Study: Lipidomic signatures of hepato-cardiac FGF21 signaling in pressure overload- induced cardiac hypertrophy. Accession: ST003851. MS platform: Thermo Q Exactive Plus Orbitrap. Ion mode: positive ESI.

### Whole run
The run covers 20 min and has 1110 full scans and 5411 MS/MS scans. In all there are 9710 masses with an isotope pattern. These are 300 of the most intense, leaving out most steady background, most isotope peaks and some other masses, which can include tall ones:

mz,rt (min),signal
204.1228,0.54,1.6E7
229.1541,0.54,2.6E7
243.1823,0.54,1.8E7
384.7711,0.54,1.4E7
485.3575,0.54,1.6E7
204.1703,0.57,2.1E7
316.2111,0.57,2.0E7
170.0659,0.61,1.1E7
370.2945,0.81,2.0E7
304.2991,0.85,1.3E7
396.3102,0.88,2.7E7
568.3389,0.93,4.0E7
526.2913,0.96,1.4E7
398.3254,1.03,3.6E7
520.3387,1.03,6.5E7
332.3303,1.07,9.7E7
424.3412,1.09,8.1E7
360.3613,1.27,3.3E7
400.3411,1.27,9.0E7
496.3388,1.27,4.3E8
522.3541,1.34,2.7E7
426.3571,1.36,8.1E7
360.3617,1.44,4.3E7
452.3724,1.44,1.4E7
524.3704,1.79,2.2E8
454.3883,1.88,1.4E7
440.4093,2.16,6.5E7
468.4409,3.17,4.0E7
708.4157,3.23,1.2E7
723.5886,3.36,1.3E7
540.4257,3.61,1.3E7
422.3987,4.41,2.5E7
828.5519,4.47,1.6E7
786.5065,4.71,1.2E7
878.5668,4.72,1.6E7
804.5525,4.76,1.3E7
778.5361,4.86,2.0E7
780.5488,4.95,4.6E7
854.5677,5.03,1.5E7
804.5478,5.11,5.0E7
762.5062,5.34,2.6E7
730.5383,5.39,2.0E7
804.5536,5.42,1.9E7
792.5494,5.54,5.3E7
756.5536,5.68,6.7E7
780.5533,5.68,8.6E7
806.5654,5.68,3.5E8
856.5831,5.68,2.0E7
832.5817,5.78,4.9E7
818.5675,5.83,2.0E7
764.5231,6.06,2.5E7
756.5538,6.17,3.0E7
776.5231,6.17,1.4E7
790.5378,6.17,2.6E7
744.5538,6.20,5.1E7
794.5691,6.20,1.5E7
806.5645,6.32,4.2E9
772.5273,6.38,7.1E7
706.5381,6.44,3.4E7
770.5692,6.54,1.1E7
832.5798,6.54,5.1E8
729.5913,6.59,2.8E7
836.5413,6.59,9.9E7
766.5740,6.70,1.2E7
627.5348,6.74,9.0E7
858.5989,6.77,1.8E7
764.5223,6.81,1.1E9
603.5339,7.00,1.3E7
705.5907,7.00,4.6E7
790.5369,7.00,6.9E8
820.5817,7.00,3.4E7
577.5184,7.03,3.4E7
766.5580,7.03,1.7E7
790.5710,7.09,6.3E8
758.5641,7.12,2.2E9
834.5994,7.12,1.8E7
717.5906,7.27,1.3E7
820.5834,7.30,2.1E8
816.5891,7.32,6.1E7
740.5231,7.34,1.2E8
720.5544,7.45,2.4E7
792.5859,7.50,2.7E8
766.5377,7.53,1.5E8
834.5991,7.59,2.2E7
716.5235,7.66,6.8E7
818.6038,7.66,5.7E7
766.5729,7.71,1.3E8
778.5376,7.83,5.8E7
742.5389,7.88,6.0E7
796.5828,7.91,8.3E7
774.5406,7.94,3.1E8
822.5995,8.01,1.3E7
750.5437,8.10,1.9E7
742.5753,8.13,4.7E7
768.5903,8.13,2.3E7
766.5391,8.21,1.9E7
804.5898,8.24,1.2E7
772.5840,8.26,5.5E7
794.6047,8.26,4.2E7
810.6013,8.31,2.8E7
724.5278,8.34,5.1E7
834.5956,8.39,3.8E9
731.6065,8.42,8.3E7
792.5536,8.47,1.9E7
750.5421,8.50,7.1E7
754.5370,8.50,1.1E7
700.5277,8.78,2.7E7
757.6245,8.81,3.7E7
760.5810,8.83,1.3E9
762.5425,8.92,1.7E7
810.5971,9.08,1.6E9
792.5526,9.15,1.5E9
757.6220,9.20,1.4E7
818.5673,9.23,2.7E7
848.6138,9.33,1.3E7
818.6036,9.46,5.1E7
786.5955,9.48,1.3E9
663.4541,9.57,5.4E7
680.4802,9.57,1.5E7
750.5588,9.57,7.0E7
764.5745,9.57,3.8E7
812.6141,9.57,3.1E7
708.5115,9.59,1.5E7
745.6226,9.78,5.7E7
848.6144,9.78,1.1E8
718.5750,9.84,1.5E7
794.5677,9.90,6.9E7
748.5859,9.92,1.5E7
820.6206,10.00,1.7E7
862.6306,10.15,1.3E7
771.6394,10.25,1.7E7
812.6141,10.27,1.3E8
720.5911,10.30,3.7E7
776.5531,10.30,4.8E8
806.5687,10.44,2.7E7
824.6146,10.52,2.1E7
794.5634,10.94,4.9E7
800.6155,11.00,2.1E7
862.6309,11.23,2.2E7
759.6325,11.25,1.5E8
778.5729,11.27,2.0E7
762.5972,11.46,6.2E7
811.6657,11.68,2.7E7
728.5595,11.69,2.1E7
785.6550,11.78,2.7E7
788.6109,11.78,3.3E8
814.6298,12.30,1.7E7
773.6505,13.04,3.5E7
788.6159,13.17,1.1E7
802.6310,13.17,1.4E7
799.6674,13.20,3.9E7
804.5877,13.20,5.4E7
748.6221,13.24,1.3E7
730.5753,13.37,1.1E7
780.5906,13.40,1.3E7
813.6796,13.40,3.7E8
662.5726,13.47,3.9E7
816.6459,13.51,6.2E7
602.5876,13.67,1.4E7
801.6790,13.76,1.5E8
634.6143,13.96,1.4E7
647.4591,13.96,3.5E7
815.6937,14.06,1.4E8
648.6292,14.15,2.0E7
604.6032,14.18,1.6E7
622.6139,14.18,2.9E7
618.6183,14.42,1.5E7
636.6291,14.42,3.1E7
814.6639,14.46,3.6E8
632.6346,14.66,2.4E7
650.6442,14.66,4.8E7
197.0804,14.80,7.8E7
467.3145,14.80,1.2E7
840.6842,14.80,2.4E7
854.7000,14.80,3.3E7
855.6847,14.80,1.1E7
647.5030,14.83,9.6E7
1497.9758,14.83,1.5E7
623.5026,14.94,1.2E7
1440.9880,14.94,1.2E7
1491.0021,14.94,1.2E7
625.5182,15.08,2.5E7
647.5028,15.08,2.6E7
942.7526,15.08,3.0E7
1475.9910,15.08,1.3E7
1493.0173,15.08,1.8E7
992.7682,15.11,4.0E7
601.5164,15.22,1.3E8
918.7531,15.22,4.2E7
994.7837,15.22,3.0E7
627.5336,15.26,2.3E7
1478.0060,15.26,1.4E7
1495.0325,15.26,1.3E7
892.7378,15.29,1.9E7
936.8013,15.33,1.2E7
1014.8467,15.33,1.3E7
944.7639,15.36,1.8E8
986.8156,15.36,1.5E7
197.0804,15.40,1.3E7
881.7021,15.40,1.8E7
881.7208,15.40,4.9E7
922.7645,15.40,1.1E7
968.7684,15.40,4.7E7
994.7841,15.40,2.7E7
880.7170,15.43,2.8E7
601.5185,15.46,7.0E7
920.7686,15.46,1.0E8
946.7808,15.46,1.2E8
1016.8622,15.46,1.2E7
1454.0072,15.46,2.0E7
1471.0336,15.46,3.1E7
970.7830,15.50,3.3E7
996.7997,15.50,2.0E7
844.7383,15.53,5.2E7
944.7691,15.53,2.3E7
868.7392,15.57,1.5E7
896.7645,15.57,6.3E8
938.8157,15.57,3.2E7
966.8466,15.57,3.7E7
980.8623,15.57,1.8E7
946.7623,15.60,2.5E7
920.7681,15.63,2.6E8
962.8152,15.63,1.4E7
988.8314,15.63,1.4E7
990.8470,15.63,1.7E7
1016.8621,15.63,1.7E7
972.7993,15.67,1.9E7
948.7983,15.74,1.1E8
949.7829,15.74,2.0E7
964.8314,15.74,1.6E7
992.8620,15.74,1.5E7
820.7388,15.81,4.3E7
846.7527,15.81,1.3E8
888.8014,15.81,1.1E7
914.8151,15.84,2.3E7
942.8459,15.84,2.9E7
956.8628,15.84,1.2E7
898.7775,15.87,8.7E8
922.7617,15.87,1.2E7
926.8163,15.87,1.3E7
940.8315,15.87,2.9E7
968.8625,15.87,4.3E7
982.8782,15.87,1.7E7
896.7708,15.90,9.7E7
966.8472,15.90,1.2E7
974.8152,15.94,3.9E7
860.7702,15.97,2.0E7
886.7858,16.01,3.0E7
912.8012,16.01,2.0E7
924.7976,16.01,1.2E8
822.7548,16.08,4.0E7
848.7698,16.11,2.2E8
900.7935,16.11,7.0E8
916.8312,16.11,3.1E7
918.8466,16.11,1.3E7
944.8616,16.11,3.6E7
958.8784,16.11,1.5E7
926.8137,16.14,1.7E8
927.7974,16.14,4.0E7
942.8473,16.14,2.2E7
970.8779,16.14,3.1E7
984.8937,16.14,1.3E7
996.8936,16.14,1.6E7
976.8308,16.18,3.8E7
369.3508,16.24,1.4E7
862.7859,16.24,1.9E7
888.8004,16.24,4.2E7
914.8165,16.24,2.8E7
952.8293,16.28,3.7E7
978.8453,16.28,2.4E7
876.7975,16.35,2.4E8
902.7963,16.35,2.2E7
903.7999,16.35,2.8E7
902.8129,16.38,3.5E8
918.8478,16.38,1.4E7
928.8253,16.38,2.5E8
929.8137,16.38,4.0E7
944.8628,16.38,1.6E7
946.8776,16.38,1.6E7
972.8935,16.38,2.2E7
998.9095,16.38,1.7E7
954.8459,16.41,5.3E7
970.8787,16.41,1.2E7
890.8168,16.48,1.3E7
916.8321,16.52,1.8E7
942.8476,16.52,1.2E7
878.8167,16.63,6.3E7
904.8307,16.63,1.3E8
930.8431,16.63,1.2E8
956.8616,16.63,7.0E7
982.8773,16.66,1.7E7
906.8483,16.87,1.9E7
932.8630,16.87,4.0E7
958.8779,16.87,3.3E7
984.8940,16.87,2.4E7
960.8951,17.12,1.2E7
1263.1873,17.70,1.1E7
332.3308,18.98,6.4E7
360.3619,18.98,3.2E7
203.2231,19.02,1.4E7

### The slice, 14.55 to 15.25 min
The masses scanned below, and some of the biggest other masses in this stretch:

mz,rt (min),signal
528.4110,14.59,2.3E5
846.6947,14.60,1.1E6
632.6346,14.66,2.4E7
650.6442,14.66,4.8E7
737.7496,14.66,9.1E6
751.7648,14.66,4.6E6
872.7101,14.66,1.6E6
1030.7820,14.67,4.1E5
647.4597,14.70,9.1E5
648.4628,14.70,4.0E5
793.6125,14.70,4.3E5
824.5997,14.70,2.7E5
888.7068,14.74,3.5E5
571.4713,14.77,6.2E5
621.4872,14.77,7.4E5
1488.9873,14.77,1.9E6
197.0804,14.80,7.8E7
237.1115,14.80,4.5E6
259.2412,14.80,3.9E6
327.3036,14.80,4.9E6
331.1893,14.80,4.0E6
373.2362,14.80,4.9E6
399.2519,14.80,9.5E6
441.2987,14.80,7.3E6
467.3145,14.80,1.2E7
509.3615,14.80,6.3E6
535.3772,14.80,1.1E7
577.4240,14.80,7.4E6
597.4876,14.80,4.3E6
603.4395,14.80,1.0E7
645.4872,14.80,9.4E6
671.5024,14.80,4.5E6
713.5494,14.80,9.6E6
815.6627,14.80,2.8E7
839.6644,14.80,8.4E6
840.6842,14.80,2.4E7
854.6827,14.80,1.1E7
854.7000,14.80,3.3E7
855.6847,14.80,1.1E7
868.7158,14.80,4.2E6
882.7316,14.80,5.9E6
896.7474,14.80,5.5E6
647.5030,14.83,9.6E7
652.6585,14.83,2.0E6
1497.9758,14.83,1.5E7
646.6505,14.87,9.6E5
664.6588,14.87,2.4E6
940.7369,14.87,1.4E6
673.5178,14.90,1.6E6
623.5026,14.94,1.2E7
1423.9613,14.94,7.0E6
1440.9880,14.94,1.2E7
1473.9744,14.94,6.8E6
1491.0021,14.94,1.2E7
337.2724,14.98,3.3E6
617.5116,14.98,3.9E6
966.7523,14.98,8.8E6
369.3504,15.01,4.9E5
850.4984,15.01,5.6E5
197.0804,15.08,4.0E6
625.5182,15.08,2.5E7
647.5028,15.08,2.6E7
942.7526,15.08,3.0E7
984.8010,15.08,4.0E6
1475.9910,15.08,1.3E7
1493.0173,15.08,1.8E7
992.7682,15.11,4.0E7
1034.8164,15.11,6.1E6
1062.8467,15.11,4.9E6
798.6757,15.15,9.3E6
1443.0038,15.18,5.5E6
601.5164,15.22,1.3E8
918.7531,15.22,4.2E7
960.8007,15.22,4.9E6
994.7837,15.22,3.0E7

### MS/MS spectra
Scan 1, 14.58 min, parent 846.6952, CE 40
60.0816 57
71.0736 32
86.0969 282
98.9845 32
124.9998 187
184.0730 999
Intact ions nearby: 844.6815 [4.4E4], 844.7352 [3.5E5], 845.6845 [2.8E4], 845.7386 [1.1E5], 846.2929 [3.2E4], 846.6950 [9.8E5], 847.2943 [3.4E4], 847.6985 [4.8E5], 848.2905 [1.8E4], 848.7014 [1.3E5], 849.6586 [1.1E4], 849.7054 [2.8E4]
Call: Level 3: PC 40:0 | C48H96NO8P | [M+H]+.
Annotated peaks: m/z 124.9998 C2H6O4P+; m/z 86.0969 C5H12N+; m/z 60.0816 C3H10N+

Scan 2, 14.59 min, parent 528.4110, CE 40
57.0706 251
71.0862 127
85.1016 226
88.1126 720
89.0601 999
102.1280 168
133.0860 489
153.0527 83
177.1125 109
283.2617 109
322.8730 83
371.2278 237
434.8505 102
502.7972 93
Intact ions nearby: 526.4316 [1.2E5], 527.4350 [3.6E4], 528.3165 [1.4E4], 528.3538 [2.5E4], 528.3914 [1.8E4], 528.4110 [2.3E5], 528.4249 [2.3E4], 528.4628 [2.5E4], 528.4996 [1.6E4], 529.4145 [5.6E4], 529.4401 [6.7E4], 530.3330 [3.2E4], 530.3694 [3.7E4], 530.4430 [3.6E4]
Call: The ion is C26H58NO9+.
Annotated peaks: m/z 371.2278 C16H35O9+; m/z 177.1125 C8H17O4+; m/z 133.0860 C6H13O3+; m/z 89.0601 C4H9O2+; m/z 85.1016 C6H13+; m/z 71.0862 C5H11+; m/z 57.0706 C4H9+

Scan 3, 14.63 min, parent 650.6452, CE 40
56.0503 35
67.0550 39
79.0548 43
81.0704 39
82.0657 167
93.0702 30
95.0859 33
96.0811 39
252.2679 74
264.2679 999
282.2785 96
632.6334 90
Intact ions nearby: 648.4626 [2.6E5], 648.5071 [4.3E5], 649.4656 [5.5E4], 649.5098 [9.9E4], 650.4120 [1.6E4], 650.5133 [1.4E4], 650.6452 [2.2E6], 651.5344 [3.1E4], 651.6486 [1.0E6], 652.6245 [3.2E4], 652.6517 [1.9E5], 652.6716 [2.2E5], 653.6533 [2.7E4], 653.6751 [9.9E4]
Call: The fragments point to ceramide: Cer 18:1;O2/24:0, C42H83NO3, [M+H]+.
Annotated peaks: m/z 632.6334 C42H82NO2+; m/z 282.2785 C18H36NO+; m/z 264.2679 C18H34N+; m/z 252.2679 C17H34N+; m/z 82.0657 C5H8N+; m/z 79.0548 C6H7+

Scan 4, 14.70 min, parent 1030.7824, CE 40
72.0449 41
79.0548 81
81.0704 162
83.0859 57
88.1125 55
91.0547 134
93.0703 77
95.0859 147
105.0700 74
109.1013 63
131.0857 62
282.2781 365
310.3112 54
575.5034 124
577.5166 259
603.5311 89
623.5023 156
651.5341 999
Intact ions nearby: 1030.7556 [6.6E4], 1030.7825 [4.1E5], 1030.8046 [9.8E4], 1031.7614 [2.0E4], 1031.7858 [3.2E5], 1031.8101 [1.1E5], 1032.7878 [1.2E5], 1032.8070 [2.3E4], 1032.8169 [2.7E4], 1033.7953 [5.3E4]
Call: Tentative composition C61H109NO9P+.
Annotated peaks: m/z 575.5034 C37H67O4+; m/z 310.3112 C20H40NO+; m/z 131.0857 C10H11+; m/z 109.1013 C8H13+; m/z 105.0700 C8H9+; m/z 95.0859 C7H11+; m/z 93.0703 C7H9+; m/z 91.0547 C7H7+; m/z 88.1125 C5H14N+; m/z 83.0859 C6H11+; m/z 81.0704 C6H9+; m/z 79.0548 C6H7+; m/z 72.0449 C3H6NO+

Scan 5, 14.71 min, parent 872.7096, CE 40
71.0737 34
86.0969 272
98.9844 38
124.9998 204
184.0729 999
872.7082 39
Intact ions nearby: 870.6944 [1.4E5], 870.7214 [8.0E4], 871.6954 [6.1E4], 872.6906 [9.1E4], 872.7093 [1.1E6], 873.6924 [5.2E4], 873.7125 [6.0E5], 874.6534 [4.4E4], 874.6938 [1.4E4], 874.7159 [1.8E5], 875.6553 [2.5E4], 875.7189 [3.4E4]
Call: phosphatidylcholine; PC 42:1; C50H98NO8P; [M+H]+.
Annotated peaks: m/z 872.7082 C50H99NO8P+ (precursor); m/z 124.9998 C2H6O4P+; m/z 86.0969 C5H12N+

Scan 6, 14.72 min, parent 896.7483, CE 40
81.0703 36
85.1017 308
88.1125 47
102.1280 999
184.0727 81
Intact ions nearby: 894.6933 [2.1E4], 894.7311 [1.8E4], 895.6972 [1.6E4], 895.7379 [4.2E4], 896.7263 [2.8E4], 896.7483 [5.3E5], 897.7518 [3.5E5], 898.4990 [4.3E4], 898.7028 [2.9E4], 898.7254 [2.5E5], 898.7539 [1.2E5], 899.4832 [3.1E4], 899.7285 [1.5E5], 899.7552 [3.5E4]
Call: Low-mass fragments fit 102.1280 C6H16N+, 85.1017 C6H13+. No formula scored well. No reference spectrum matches.

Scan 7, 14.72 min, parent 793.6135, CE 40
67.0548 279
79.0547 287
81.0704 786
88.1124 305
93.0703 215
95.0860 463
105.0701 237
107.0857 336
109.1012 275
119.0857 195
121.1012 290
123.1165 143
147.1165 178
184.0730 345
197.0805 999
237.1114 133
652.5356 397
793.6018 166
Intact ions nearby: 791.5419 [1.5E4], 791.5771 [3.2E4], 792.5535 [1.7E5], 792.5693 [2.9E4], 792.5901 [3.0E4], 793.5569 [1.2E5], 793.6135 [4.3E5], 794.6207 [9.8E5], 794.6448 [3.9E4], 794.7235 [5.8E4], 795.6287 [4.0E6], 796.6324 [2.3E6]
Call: Low-mass fragments fit 147.1165 C11H15+, 123.1165 C9H15+, 121.1012 C9H13+, 119.0857 C9H11+, 109.1012 C8H13+, 107.0857 C8H11+, 105.0701 C8H9+, 95.0860 C7H11+, 93.0703 C7H9+, 88.1124 C5H14N+, 81.0704 C6H9+, 79.0547 C6H7+, 67.0548 C5H7+. No formula scored well. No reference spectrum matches.

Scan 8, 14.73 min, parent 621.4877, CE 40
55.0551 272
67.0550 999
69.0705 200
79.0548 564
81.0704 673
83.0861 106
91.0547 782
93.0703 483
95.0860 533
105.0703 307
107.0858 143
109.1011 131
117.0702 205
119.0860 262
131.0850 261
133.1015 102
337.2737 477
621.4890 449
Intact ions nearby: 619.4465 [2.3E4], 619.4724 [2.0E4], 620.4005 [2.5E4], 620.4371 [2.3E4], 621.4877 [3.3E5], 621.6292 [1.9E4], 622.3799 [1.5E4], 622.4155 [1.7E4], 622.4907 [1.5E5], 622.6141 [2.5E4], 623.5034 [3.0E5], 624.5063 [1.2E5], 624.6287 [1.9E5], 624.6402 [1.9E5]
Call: Tentative composition C41H65O4+.
Annotated peaks: m/z 621.4890 C41H65O4+ (precursor); m/z 337.2737 C21H37O3+; m/z 133.1015 C10H13+; m/z 131.0850 C10H11+; m/z 119.0860 C9H11+; m/z 117.0702 C9H9+; m/z 109.1011 C8H13+; m/z 107.0858 C8H11+; m/z 105.0703 C8H9+; m/z 95.0860 C7H11+; m/z 93.0703 C7H9+; m/z 91.0547 C7H7+; m/z 83.0861 C6H11+; m/z 81.0704 C6H9+; m/z 79.0548 C6H7+; m/z 69.0705 C5H9+; m/z 67.0550 C5H7+; m/z 55.0551 C4H7+

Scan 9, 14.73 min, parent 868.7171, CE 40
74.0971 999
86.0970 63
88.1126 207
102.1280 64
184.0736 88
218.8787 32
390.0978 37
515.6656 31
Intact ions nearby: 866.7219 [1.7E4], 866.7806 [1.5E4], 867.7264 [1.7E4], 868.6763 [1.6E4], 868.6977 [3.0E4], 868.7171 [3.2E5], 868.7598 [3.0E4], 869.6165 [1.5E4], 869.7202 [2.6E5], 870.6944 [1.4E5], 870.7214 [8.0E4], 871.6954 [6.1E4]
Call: Low-mass fragments fit 102.1280 C6H16N+, 88.1126 C5H14N+, 86.0970 C5H12N+, 74.0971 C4H12N+. No formula scored well. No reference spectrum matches.

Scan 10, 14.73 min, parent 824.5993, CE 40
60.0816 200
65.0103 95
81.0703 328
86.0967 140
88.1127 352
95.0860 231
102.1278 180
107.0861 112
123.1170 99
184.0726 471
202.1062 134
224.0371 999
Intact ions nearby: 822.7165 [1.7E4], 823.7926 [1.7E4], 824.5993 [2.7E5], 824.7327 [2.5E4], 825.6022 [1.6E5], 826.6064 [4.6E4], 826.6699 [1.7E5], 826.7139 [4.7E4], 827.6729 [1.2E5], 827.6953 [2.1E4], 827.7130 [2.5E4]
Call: Low-mass fragments fit 123.1170 C9H15+, 107.0861 C8H11+, 102.1278 C6H16N+, 95.0860 C7H11+, 88.1127 C5H14N+, 86.0967 C5H12N+, 81.0703 C6H9+, 60.0816 C3H10N+. No formula scored well. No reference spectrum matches.

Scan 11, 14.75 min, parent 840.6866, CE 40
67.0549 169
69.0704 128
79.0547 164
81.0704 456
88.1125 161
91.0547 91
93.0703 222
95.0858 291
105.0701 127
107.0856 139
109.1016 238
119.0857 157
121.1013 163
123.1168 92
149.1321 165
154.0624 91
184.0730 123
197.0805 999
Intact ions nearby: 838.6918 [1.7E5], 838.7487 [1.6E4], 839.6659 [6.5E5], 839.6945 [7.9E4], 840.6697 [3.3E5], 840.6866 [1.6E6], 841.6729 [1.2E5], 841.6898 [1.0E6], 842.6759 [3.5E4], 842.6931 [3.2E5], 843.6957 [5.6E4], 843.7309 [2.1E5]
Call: Low-mass fragments fit 149.1321 C11H17+, 123.1168 C9H15+, 121.1013 C9H13+, 119.0857 C9H11+, 109.1016 C8H13+, 107.0856 C8H11+, 105.0701 C8H9+, 95.0858 C7H11+, 93.0703 C7H9+, 91.0547 C7H7+, 88.1125 C5H14N+, 81.0704 C6H9+, 79.0547 C6H7+, 69.0704 C5H9+, 67.0549 C5H7+. No formula scored well. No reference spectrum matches.

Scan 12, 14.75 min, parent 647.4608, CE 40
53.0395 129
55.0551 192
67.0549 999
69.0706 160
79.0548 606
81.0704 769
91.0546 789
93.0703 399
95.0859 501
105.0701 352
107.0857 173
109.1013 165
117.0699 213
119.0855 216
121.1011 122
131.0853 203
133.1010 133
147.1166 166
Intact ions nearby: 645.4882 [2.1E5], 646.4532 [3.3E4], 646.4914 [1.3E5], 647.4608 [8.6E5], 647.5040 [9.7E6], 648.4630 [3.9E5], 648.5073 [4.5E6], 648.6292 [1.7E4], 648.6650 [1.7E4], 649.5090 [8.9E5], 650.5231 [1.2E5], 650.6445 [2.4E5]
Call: Low-mass fragments fit 147.1166 C11H15+, 133.1010 C10H13+, 131.0853 C10H11+, 121.1011 C9H13+, 119.0855 C9H11+, 117.0699 C9H9+, 109.1013 C8H13+, 107.0857 C8H11+, 105.0701 C8H9+, 95.0859 C7H11+, 93.0703 C7H9+, 91.0546 C7H7+, 81.0704 C6H9+, 79.0548 C6H7+, 69.0706 C5H9+, 67.0549 C5H7+, 55.0551 C4H7+, 53.0395 C4H5+. Commonly read as 91.0546 (benzyl or tropylium), though other structures fit. Ranked ion formulas (unconfirmed): C35H68O8P+ 0.22; C37H63N2O7+ 0.09. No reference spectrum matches. The spectrum may be mixed.

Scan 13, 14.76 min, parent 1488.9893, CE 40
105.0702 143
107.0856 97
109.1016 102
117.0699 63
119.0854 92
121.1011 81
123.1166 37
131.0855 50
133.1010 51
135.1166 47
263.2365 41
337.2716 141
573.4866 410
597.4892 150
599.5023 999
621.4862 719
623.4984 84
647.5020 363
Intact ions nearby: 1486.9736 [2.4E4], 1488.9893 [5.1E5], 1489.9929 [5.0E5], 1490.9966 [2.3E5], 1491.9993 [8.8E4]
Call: Tentative composition C83H144NO17P2+. Some main peaks are unassigned, so the spectrum may be mixed.

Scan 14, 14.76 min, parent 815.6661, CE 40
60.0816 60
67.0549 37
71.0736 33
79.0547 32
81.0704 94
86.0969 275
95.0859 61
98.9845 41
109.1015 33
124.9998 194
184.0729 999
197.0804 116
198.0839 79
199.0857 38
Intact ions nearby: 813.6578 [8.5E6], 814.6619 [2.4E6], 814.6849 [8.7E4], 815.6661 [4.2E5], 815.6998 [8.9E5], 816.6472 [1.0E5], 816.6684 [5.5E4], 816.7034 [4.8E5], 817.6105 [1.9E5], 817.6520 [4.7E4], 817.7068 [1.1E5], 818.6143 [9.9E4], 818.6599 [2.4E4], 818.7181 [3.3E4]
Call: Low-mass fragments fit 95.0859 C7H11+, 86.0969 C5H12N+, 81.0704 C6H9+, 60.0816 C3H10N+. No formula scored well. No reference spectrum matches. The spectrum may be mixed.

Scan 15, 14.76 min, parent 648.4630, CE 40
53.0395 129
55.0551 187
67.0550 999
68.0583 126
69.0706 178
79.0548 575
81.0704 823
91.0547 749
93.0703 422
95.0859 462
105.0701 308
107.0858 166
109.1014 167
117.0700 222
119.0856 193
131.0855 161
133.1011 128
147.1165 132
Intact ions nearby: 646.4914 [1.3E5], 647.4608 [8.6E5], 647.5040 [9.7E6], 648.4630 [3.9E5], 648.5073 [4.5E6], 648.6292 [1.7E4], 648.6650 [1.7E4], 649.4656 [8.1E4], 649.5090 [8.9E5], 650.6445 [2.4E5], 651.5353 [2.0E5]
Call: Low-mass fragments fit 147.1165 C11H15+, 133.1011 C10H13+, 131.0855 C10H11+, 119.0856 C9H11+, 117.0700 C9H9+, 109.1014 C8H13+, 107.0858 C8H11+, 105.0701 C8H9+, 95.0859 C7H11+, 93.0703 C7H9+, 91.0547 C7H7+, 81.0704 C6H9+, 79.0548 C6H7+, 69.0706 C5H9+, 67.0550 C5H7+, 55.0551 C4H7+, 53.0395 C4H5+. Commonly read as 91.0547 (benzyl or tropylium), though other structures fit. Ranked ion formulas (unconfirmed): C41H62NO5+ 0.24; C34H66NO10+ 0.11; C34H67NO8P+ 0.10. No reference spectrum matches. The spectrum may be mixed.

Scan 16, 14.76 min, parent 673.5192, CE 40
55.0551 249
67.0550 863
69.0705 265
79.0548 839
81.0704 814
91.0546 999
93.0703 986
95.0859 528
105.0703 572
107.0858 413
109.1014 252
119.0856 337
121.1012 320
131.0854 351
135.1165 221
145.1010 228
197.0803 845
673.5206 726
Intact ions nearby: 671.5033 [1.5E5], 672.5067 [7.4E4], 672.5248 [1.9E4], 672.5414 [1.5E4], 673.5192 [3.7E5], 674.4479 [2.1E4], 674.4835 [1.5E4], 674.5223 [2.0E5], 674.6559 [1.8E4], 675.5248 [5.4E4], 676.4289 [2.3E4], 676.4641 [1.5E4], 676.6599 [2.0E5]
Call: Tentative composition C45H69O4+.
Annotated peaks: m/z 673.5206 C45H69O4+ (precursor); m/z 197.0803 C10H13O4+; m/z 145.1010 C11H13+; m/z 135.1165 C10H15+; m/z 131.0854 C10H11+; m/z 121.1012 C9H13+; m/z 119.0856 C9H11+; m/z 109.1014 C8H13+; m/z 107.0858 C8H11+; m/z 105.0703 C8H9+; m/z 95.0859 C7H11+; m/z 93.0703 C7H9+; m/z 91.0546 C7H7+; m/z 81.0704 C6H9+; m/z 79.0548 C6H7+; m/z 69.0705 C5H9+; m/z 67.0550 C5H7+; m/z 55.0551 C4H7+

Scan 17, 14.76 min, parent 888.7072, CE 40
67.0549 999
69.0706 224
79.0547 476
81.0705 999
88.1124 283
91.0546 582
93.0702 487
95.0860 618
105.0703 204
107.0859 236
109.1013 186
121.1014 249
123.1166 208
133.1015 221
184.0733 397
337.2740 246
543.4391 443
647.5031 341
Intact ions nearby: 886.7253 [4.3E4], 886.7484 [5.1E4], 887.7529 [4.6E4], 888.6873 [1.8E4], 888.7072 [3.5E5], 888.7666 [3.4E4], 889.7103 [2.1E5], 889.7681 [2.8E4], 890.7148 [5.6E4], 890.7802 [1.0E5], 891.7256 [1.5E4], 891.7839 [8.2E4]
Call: Low-mass fragments fit 133.1015 C10H13+, 123.1166 C9H15+, 121.1014 C9H13+, 109.1013 C8H13+, 107.0859 C8H11+, 105.0703 C8H9+, 95.0860 C7H11+, 93.0702 C7H9+, 91.0546 C7H7+, 88.1124 C5H14N+, 81.0705 C6H9+, 79.0547 C6H7+, 69.0706 C5H9+, 67.0549 C5H7+. Commonly read as 91.0546 (benzyl or tropylium), though other structures fit. No formula scored well. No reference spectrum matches.

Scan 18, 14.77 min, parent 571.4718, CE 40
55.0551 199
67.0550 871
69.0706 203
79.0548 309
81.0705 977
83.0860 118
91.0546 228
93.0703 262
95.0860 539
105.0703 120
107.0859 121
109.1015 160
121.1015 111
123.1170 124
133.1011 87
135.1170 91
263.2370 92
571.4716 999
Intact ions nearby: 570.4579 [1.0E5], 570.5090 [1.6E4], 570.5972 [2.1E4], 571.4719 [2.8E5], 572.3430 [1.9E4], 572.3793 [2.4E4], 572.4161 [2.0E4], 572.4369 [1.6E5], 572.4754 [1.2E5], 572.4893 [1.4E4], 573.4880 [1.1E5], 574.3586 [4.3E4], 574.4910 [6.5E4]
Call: Tentative composition C37H63O4+.
Annotated peaks: m/z 571.4716 C37H63O4+ (precursor); m/z 263.2370 C18H31O+; m/z 135.1170 C10H15+; m/z 133.1011 C10H13+; m/z 123.1170 C9H15+; m/z 121.1015 C9H13+; m/z 109.1015 C8H13+; m/z 107.0859 C8H11+; m/z 105.0703 C8H9+; m/z 95.0860 C7H11+; m/z 93.0703 C7H9+; m/z 91.0546 C7H7+; m/z 83.0860 C6H11+; m/z 81.0705 C6H9+; m/z 79.0548 C6H7+; m/z 69.0706 C5H9+; m/z 67.0550 C5H7+; m/z 55.0551 C4H7+

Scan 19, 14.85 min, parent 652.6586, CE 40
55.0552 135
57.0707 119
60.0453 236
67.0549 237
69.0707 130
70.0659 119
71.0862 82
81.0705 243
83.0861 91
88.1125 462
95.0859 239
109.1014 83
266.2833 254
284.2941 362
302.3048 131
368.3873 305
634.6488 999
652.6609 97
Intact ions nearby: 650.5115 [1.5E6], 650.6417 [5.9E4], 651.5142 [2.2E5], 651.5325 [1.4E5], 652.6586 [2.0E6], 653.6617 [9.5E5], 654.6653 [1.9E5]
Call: Tentative: Cer 42:0;O2 (C42H85NO3, [M+H]+).
Annotated peaks: m/z 652.6609 C42H86NO3+ (precursor); m/z 634.6488 C42H84NO2+; m/z 302.3048 C18H40NO2+; m/z 284.2941 C18H38NO+; m/z 266.2833 C18H36N+; m/z 109.1014 C8H13+; m/z 95.0859 C7H11+

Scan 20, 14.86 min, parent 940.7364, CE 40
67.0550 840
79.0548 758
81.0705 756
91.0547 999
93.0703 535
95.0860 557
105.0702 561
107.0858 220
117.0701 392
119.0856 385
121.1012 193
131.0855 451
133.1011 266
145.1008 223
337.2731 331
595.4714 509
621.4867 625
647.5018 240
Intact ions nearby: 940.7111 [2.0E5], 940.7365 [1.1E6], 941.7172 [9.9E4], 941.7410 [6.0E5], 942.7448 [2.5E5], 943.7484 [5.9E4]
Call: Lipid: TG 58:12 (C61H94O6, [M+NH4]+).
Annotated peaks: m/z 647.5018 C43H67O4+; m/z 621.4867 C41H65O4+; m/z 595.4714 C39H63O4+; m/z 337.2731 C21H37O3+; m/z 145.1008 C11H13+; m/z 133.1011 C10H13+; m/z 131.0855 C10H11+; m/z 121.1012 C9H13+; m/z 119.0856 C9H11+; m/z 117.0701 C9H9+; m/z 107.0858 C8H11+; m/z 105.0702 C8H9+; m/z 95.0860 C7H11+; m/z 93.0703 C7H9+; m/z 91.0547 C7H7+; m/z 81.0705 C6H9+; m/z 79.0548 C6H7+; m/z 67.0550 C5H7+

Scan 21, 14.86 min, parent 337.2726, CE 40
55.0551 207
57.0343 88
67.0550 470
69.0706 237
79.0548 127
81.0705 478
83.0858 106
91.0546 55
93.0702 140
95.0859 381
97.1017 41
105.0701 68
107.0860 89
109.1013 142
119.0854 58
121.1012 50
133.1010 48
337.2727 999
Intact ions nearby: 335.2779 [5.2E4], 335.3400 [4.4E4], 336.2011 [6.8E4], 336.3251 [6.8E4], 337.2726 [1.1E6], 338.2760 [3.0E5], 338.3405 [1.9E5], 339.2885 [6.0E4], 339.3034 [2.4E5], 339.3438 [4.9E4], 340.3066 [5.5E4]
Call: Lipid MG 18:2 (C21H38O4, [M+H-H2O]+); chains and positions are not fixed.
Annotated peaks: m/z 337.2727 C21H37O3+ (precursor); m/z 133.1010 C10H13+; m/z 121.1012 C9H13+; m/z 119.0854 C9H11+; m/z 109.1013 C8H13+; m/z 107.0860 C8H11+; m/z 105.0701 C8H9+; m/z 97.1017 C7H13+; m/z 95.0859 C7H11+; m/z 93.0702 C7H9+; m/z 91.0546 C7H7+; m/z 83.0858 C6H11+; m/z 81.0705 C6H9+; m/z 79.0548 C6H7+; m/z 69.0706 C5H9+; m/z 67.0550 C5H7+; m/z 57.0343 C3H5O+; m/z 55.0551 C4H7+

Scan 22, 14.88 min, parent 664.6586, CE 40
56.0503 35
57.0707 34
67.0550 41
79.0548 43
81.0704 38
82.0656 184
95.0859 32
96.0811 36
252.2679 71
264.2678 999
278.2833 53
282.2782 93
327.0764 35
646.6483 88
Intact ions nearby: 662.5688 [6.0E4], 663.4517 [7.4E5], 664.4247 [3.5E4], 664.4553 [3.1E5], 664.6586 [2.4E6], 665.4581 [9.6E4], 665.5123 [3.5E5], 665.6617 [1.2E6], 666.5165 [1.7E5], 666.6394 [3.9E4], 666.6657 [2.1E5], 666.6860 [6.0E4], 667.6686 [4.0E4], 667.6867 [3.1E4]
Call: ceramide; Cer 18:1;O2/25:0; C43H85NO3; [M+H]+.
Annotated peaks: m/z 646.6483 C43H84NO2+; m/z 282.2782 C18H36NO+; m/z 278.2833 C19H36N+; m/z 264.2678 C18H34N+; m/z 252.2679 C17H34N+; m/z 82.0656 C5H8N+; m/z 79.0548 C6H7+; m/z 67.0550 C5H7+

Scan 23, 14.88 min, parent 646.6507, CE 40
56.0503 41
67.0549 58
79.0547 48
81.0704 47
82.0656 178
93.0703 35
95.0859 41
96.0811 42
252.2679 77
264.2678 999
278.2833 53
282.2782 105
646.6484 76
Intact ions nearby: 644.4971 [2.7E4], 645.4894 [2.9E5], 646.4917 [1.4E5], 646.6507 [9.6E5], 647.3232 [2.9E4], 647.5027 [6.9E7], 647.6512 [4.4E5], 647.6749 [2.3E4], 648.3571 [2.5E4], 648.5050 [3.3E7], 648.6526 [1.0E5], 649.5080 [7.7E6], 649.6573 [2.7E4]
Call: Comes out with scan 22, and the two masses fit one molecule, C43H85NO3, as [M+H]+ there and [M+H-H2O]+ here. Level 3: Cer 18:1;O2/25:0 | C43H85NO3 | [M+H-H2O]+.
Annotated peaks: m/z 646.6484 C43H84NO2+ (precursor); m/z 282.2782 C18H36NO+; m/z 278.2833 C19H36N+; m/z 264.2678 C18H34N+; m/z 252.2679 C17H34N+; m/z 96.0811 C6H10N+; m/z 95.0859 C7H11+; m/z 82.0656 C5H8N+; m/z 81.0704 C6H9+; m/z 79.0547 C6H7+; m/z 67.0549 C5H7+; m/z 56.0503 C3H6N+

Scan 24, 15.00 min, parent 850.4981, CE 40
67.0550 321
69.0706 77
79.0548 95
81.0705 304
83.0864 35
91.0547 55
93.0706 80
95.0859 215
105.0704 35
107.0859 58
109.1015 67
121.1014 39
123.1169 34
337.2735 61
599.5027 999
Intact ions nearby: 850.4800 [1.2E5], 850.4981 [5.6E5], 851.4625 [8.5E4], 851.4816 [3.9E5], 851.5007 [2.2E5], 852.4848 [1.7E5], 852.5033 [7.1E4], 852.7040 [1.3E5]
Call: Low-mass fragments fit 109.1015 C8H13+, 107.0859 C8H11+, 95.0859 C7H11+, 93.0706 C7H9+, 91.0547 C7H7+, 81.0705 C6H9+, 79.0548 C6H7+, 69.0706 C5H9+, 67.0550 C5H7+. No formula scored well. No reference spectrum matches.

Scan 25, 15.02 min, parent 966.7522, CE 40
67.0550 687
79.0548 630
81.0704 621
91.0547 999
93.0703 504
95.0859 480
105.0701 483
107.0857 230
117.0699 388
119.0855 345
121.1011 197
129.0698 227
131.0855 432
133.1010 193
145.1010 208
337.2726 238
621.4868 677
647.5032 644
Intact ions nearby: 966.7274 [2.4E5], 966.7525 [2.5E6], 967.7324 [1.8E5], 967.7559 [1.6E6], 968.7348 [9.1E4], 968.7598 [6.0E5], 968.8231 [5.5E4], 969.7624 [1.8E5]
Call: [M+NH4]+ of TG 60:13, C63H96O6 (rule-based lipid annotation). Only the total of carbons and double bonds is known.
Annotated peaks: m/z 647.5032 C43H67O4+; m/z 621.4868 C41H65O4+; m/z 337.2726 C21H37O3+; m/z 145.1010 C11H13+; m/z 133.1010 C10H13+; m/z 131.0855 C10H11+; m/z 129.0698 C10H9+; m/z 121.1011 C9H13+; m/z 119.0855 C9H11+; m/z 117.0699 C9H9+; m/z 107.0857 C8H11+; m/z 105.0701 C8H9+; m/z 95.0859 C7H11+; m/z 93.0703 C7H9+; m/z 91.0547 C7H7+; m/z 81.0704 C6H9+; m/z 79.0548 C6H7+; m/z 67.0550 C5H7+

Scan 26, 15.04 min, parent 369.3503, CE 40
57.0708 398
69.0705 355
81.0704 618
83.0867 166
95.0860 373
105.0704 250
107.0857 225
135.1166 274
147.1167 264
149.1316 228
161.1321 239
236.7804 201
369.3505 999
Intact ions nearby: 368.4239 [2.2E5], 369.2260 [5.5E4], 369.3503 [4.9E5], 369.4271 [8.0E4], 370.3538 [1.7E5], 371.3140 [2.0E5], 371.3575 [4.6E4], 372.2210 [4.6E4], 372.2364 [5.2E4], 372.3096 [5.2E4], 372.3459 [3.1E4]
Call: The ion is C27H45+.
Annotated peaks: m/z 369.3505 C27H45+ (precursor); m/z 161.1321 C12H17+; m/z 147.1167 C11H15+; m/z 135.1166 C10H15+; m/z 107.0857 C8H11+; m/z 105.0704 C8H9+; m/z 95.0860 C7H11+; m/z 83.0867 C6H11+; m/z 81.0704 C6H9+; m/z 69.0705 C5H9+; m/z 57.0708 C4H9+
Ranked candidates: Cholesterol, CC(C)CCCC(C)C1CCC2C3CC=C4CC(O)CCC4(C)C3CCC12C as [M+H-H2O]+ (0.06); 5beta-cholestane-3alpha,7alpha-diol, CC(C)CCCC(C)C1CCC2C3C(O)CC4CC(O)CCC4(C)C3CCC12C as [M+H-2H2O]+ (0.05); Cholesta-3,5-diene, CC(C)CCCC(C)C1CCC2C3CC=C4C=CCCC4(C)C3CCC12C as [M+H]+ (0.03); other (0.86)

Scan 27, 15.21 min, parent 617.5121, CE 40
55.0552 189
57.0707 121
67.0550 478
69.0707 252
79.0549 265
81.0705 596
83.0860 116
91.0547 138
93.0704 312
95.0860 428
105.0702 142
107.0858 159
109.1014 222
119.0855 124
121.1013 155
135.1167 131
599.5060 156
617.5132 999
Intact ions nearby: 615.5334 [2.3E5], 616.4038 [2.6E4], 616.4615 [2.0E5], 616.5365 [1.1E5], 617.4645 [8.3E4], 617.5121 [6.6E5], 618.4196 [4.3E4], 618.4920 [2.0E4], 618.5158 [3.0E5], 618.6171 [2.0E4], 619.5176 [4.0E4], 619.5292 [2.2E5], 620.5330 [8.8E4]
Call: Tentative composition C39H69O5+.
Annotated peaks: m/z 617.5132 C39H69O5+ (precursor); m/z 599.5060 C39H67O4+; m/z 135.1167 C10H15+; m/z 121.1013 C9H13+; m/z 119.0855 C9H11+; m/z 109.1014 C8H13+; m/z 107.0858 C8H11+; m/z 105.0702 C8H9+; m/z 95.0860 C7H11+; m/z 93.0704 C7H9+; m/z 91.0547 C7H7+; m/z 83.0860 C6H11+; m/z 81.0705 C6H9+; m/z 79.0549 C6H7+; m/z 69.0707 C5H9+; m/z 67.0550 C5H7+; m/z 57.0707 C4H9+; m/z 55.0552 C4H7+

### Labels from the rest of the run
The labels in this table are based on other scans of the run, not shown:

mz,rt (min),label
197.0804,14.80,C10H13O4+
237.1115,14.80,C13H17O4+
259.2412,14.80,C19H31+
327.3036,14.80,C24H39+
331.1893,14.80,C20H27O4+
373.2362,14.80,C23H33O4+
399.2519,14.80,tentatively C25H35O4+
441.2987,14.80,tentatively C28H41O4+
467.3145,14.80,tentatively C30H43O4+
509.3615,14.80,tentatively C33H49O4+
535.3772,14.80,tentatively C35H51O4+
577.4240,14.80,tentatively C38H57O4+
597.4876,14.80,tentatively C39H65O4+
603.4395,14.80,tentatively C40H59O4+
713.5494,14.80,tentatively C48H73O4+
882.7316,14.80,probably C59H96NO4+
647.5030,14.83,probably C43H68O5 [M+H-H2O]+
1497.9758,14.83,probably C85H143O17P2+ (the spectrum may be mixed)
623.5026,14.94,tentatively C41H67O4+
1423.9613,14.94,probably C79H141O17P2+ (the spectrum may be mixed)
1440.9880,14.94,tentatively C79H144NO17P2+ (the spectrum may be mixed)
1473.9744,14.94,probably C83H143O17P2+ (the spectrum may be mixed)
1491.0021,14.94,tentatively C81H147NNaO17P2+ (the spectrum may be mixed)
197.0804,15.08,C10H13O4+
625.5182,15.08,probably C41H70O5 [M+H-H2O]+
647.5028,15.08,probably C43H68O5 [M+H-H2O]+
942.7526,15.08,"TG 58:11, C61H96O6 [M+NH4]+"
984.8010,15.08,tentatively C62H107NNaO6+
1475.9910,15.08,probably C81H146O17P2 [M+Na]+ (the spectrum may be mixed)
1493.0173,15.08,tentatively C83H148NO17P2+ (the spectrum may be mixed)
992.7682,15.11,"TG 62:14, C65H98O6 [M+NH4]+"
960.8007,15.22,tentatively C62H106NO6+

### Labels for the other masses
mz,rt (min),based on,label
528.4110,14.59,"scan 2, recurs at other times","C26H58NO9+ (perhaps background, or a peak's tail)"
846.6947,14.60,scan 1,"PC 40:0, C48H96NO8P [M+H]+"
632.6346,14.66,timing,probably [M+H-H2O]+ of the molecule that gives 650.6442 (Cer 18:1;O2/24:0)
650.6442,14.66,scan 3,"Cer 18:1;O2/24:0, C42H83NO3 [M+H]+"
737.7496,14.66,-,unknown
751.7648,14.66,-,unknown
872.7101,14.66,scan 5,"PC 42:1, C50H98NO8P [M+H]+"
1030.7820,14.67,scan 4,tentatively C61H109NO9P+
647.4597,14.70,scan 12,unknown
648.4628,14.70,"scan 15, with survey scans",probably an isotope peak of 647.4597
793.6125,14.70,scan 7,unknown
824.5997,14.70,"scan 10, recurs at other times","unknown (perhaps background, or a peak's tail)"
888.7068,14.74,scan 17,unknown
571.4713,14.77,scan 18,tentatively C37H63O4+
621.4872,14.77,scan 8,tentatively C41H65O4+
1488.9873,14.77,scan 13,tentatively C83H144NO17P2+ (the spectrum may be mixed)
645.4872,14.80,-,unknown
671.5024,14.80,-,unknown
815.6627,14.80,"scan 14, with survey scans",probably an isotope peak of 812.6478
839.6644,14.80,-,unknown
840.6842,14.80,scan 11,unknown
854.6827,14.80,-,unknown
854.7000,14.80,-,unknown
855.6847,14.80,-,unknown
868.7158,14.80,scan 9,unknown
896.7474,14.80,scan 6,unknown
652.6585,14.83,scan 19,"tentatively Cer 42:0;O2 or an isomer, C42H85NO3 [M+H]+"
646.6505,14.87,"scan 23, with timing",probably [M+H-H2O]+ of the molecule that gives 664.6588 (Cer 18:1;O2/25:0)
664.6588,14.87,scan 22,"Cer 18:1;O2/25:0, C43H85NO3 [M+H]+"
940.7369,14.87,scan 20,"TG 58:12, C61H94O6 [M+NH4]+"
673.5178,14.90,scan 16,tentatively C45H69O4+
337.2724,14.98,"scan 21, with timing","MG 18:2, C21H38O4 [M+H-H2O]+, though it may just be an in-source fragment of the molecule that gives 966.7523 (TG 60:13)"
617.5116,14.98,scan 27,tentatively C39H69O5+
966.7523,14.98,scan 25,"TG 60:13, C63H96O6 [M+NH4]+"
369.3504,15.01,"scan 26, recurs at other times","C27H45+ (perhaps background, or a peak's tail)"
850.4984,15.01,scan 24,unknown
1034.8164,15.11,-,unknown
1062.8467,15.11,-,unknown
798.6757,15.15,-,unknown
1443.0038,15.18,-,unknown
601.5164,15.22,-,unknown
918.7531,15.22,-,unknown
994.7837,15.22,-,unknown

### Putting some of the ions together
- At 14.66 min, 2 masses probably come from one molecule, Cer 18:1;O2/24:0 (C42H83NO3): 650.6442 [M+H]+ and 632.6346 [M+H-H2O]+.
- At 14.87 min, 2 masses probably come from one molecule, Cer 18:1;O2/25:0 (C43H85NO3): 664.6588 [M+H]+ and 646.6505 [M+H-H2O]+.